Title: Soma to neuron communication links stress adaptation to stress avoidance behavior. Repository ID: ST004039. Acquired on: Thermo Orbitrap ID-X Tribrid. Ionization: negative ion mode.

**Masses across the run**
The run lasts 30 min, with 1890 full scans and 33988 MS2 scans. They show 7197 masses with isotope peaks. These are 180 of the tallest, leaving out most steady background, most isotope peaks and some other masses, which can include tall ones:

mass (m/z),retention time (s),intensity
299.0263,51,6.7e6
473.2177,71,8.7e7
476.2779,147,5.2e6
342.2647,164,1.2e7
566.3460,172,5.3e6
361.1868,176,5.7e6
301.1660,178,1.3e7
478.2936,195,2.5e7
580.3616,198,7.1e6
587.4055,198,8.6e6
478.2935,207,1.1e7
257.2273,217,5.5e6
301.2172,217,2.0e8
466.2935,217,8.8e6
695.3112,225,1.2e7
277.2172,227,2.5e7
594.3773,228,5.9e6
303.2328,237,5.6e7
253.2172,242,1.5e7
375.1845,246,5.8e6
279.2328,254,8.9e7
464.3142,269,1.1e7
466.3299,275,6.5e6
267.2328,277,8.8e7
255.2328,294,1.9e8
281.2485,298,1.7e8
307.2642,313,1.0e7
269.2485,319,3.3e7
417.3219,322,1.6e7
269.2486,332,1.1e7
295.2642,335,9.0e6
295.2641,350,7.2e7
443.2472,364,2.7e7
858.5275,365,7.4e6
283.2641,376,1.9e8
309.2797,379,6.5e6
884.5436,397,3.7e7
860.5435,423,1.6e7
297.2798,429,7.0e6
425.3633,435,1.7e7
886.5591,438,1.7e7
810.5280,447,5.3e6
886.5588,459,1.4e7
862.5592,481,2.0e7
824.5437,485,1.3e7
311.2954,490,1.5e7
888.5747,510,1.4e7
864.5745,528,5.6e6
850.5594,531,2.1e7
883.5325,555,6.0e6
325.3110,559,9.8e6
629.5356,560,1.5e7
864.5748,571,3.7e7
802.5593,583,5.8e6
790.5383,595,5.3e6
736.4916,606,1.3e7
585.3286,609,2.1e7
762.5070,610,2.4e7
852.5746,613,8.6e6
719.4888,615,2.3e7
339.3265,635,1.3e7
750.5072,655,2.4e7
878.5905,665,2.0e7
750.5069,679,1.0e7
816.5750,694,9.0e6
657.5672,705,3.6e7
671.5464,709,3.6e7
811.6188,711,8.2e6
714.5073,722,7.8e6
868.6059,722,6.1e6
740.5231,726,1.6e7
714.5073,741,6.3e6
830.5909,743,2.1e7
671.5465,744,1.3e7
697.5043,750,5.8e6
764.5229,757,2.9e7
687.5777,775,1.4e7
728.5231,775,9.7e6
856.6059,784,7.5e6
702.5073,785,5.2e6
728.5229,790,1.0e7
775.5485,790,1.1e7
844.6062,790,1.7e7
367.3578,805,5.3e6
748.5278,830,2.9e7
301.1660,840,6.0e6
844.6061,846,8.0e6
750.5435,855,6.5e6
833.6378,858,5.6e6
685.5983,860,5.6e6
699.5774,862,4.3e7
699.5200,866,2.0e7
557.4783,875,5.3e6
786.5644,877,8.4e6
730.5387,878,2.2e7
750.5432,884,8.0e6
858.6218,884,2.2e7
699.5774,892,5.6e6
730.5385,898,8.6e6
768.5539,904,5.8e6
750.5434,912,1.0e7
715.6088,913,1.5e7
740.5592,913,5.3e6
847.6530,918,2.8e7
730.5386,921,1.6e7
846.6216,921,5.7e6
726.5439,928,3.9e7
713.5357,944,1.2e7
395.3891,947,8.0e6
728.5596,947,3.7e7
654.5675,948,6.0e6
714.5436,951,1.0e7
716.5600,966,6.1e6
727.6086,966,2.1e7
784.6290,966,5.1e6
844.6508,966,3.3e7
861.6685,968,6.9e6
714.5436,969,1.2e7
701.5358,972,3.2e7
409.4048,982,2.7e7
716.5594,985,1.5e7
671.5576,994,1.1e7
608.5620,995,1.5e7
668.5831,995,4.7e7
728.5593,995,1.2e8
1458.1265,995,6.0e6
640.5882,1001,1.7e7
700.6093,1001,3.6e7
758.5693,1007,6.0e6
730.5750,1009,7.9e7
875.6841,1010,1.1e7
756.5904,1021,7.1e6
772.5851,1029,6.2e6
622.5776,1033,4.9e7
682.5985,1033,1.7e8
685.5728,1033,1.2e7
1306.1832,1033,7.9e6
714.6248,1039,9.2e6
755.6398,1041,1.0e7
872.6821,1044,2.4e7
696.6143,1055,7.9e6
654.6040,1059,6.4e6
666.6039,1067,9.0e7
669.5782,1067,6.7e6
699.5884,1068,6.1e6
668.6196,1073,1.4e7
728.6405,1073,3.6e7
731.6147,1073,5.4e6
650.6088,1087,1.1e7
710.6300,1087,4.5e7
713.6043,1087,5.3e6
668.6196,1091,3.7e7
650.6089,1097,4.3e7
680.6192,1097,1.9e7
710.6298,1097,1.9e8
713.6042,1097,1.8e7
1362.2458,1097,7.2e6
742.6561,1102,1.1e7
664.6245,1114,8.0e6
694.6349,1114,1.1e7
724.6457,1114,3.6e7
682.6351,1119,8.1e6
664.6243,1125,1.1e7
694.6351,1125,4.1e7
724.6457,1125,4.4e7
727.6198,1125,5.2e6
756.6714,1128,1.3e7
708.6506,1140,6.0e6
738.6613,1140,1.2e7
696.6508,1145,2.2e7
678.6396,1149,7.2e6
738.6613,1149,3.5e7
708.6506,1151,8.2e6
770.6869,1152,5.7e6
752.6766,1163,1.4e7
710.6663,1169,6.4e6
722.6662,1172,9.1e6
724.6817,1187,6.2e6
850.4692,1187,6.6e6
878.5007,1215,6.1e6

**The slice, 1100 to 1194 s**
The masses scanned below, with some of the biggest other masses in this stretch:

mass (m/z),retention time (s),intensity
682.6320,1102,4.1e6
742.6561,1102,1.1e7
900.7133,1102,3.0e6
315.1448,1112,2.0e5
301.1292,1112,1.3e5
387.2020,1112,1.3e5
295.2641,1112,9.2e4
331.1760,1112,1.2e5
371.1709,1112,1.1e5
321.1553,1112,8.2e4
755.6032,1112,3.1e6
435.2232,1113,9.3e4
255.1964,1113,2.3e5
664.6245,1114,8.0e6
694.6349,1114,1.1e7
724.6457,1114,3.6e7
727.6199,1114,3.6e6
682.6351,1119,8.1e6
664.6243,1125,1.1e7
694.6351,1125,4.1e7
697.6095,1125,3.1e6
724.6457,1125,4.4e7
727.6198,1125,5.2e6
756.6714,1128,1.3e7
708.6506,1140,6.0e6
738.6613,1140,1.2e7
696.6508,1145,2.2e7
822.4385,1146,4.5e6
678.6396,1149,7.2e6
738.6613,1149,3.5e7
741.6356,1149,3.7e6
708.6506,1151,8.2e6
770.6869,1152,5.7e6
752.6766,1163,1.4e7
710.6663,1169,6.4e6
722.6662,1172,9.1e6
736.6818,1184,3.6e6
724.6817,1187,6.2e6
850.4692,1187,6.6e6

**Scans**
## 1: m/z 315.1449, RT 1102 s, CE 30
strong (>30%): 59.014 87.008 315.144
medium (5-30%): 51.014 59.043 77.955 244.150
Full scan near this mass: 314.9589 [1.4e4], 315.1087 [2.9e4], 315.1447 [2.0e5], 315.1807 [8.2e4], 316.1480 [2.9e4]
Composition C15H23O7-; not identified further. This scan alone may not settle the call.
Annotated peaks: 315.144 precursor | 87.008 C3H3O3- | 59.014 C2H3O2-

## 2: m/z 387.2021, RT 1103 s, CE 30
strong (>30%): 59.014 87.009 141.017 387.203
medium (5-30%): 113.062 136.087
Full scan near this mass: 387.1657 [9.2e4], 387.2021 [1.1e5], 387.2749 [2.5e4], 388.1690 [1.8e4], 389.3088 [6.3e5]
Tentative composition C19H31O8-. The spectrum may be mixed.
Annotated peaks: 387.203 precursor | 113.062 C6H9O2- | 87.009 C3H3O3- | 59.014 C2H3O2-

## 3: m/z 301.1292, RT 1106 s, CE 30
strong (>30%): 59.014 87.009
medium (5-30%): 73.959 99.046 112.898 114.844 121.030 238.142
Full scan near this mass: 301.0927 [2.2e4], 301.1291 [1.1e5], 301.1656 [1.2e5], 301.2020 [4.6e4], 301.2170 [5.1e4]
Tentative composition C14H21O7-. This scan alone may not settle the call. The spectrum may be mixed.
Annotated peaks: 121.030 C7H5O2- | 99.046 C5H7O2- | 87.009 C3H3O3- | 59.014 C2H3O2-

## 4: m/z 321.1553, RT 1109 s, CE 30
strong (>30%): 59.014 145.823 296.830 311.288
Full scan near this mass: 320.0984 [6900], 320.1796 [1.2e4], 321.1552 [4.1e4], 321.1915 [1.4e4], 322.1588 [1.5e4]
Tentative composition C14H25O8-. Some main peaks are unassigned, so the spectrum may be mixed.

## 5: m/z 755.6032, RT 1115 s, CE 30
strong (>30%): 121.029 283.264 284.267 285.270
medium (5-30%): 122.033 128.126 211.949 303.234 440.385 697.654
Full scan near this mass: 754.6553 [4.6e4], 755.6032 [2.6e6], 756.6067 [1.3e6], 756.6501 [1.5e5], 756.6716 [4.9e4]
Tentative composition C44H83O9-. This scan alone may not settle the call.
Annotated peaks: 303.234 C20H31O2- | 283.264 C18H35O2- | 121.029 C7H5O2-

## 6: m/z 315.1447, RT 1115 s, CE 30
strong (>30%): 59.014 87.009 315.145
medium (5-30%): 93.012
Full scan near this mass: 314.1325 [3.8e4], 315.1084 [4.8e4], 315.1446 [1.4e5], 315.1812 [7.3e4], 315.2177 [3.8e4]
Tentative composition C15H23O7-. This scan alone may not settle the call. The spectrum may be mixed.
Annotated peaks: 315.145 precursor | 87.009 C3H3O3- | 59.014 C2H3O2-

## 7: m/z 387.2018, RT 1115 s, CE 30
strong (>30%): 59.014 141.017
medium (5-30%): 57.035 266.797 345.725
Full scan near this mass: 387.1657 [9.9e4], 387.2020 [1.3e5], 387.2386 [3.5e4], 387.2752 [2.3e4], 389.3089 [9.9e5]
Tentative composition C19H31O8-. The spectrum may be mixed.
Annotated peaks: 59.014 C2H3O2- | 57.035 C3H5O-

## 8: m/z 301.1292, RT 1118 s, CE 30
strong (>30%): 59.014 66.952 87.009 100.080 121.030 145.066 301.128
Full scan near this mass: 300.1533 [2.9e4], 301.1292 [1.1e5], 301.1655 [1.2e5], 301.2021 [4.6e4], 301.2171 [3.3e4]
Tentative composition C14H21O7-. The spectrum may be mixed.
Annotated peaks: 301.128 precursor | 145.066 C10H9O- | 121.030 C7H5O2- | 87.009 C3H3O3- | 59.014 C2H3O2-

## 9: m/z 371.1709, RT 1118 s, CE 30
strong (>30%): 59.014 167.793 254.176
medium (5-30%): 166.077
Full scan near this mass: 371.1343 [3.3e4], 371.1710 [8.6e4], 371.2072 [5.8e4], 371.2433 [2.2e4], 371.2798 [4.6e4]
Composition C18H27O8-; not identified further. This scan alone may not settle the call. The spectrum may be mixed.
Annotated peaks: 59.014 C2H3O2-

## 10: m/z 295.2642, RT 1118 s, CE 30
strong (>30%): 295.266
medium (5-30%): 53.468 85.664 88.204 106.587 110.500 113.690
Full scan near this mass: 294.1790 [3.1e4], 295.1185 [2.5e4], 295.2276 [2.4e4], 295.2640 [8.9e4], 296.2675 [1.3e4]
Composition C19H35O2-; not identified further. May be an in-source fragment.

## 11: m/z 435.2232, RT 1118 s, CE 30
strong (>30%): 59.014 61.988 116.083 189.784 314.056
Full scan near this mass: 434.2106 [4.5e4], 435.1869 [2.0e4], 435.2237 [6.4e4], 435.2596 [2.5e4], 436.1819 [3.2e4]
Tentative composition C20H35O10-. This scan alone may not settle the call. Some main peaks are unassigned, so the spectrum may be mixed.

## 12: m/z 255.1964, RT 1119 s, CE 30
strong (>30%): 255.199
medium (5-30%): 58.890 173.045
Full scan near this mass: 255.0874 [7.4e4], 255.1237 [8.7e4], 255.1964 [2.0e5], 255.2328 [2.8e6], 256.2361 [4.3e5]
Tentative composition C15H27O3-. This scan alone may not settle the call. The spectrum may be mixed.

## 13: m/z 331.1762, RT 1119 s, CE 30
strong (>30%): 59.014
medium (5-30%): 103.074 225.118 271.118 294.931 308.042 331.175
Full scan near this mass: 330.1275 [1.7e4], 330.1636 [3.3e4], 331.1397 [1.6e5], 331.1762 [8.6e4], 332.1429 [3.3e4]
Composition C16H27O7-; not identified further. This scan alone may not settle the call. The spectrum may be mixed.
Annotated peaks: 331.175 precursor | 271.118 C13H19O6- | 59.014 C2H3O2-

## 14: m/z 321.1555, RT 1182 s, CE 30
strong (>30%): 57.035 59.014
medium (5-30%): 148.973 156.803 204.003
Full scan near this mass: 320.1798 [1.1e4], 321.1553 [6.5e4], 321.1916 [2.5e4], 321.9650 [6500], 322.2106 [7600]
Composition C14H25O8-; not identified further.
Annotated peaks: 59.014 C2H3O2- | 57.035 C3H5O-

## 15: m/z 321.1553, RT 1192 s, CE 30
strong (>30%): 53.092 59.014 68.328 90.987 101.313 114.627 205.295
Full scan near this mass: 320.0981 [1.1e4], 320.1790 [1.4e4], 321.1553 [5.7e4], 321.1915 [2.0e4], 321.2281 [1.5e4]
Tentative composition C14H25O8-. This scan alone may not settle the call. Some main peaks are unassigned, so the spectrum may be mixed.

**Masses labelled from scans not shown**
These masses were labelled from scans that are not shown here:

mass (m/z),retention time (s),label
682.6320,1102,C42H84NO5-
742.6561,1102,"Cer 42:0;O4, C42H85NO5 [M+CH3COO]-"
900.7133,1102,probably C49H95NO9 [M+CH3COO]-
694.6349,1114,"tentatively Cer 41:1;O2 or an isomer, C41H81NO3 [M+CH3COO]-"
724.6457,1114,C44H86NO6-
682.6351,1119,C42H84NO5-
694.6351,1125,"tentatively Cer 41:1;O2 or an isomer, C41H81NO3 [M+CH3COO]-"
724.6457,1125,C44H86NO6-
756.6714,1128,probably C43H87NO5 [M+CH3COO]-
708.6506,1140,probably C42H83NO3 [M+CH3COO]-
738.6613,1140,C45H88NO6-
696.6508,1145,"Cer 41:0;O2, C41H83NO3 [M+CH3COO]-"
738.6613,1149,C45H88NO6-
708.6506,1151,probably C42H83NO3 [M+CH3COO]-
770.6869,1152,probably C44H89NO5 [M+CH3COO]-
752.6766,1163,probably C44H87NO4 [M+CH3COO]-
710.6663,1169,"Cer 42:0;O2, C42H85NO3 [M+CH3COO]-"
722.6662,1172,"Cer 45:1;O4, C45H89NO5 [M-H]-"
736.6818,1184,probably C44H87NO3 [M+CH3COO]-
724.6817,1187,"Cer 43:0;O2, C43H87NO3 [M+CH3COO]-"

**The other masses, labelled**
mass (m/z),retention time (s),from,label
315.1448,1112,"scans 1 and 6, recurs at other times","probably C15H23O7- (perhaps background, or a peak's tail)"
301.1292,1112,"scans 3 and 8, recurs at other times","tentatively C14H21O7- (the spectrum may be mixed) (perhaps background, or a peak's tail)"
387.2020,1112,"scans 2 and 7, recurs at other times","tentatively C19H31O8- (the spectrum may be mixed) (perhaps background, or a peak's tail)"
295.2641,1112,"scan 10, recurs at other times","probably C19H35O2- (perhaps background, or a peak's tail)"
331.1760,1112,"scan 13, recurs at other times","probably C16H27O7- (the spectrum may be mixed) (perhaps background, or a peak's tail)"
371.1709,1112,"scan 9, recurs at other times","probably C18H27O8- (the spectrum may be mixed) (perhaps background, or a peak's tail)"
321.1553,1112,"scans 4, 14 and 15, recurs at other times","tentatively C14H25O8- (the spectrum may be mixed) (perhaps background, or a peak's tail)"
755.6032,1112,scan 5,tentatively C44H83O9-
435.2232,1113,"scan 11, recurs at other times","tentatively C20H35O10- (the spectrum may be mixed) (perhaps background, or a peak's tail)"
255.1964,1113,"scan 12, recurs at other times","tentatively C15H27O3- (the spectrum may be mixed) (perhaps background, or a peak's tail)"
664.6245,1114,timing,probably [M-H]- of the molecule that gives 724.6457 (C42H83NO4)
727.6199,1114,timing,probably [M+NO3]- of the molecule that gives 724.6457 (C42H83NO4)
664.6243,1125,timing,probably [M-H]- of the molecule that gives 724.6457 (C42H83NO4)
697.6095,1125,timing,probably [M+NO3]- of the molecule that gives 694.6351 (tentatively Cer 41:1;O2 or an isomer)
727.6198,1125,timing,probably [M+NO3]- of the molecule that gives 724.6457 (C42H83NO4)
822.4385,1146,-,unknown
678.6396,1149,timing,probably [M-H]- of the molecule that gives 738.6613 (C43H85NO4)
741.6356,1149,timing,probably [M+NO3]- of the molecule that gives 738.6613 (C43H85NO4)
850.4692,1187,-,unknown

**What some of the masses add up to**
- At 1114 s, 3 masses probably come from one molecule, C42H83NO4: 724.6457 [M+CH3COO]-, 664.6245 [M-H]- and 727.6199 [M+NO3]-.
- At 1125 s, 2 masses probably come from one molecule, tentatively Cer 41:1;O2 or an isomer (C41H81NO3): 694.6351 [M+CH3COO]- and 697.6095 [M+NO3]-.
- At 1125 s, 3 masses probably come from one molecule, C42H83NO4: 724.6457 [M+CH3COO]-, 664.6243 [M-H]- and 727.6198 [M+NO3]-.
- At 1149 s, 3 masses probably come from one molecule, C43H85NO4: 738.6613 [M+CH3COO]-, 678.6396 [M-H]- and 741.6356 [M+NO3]-.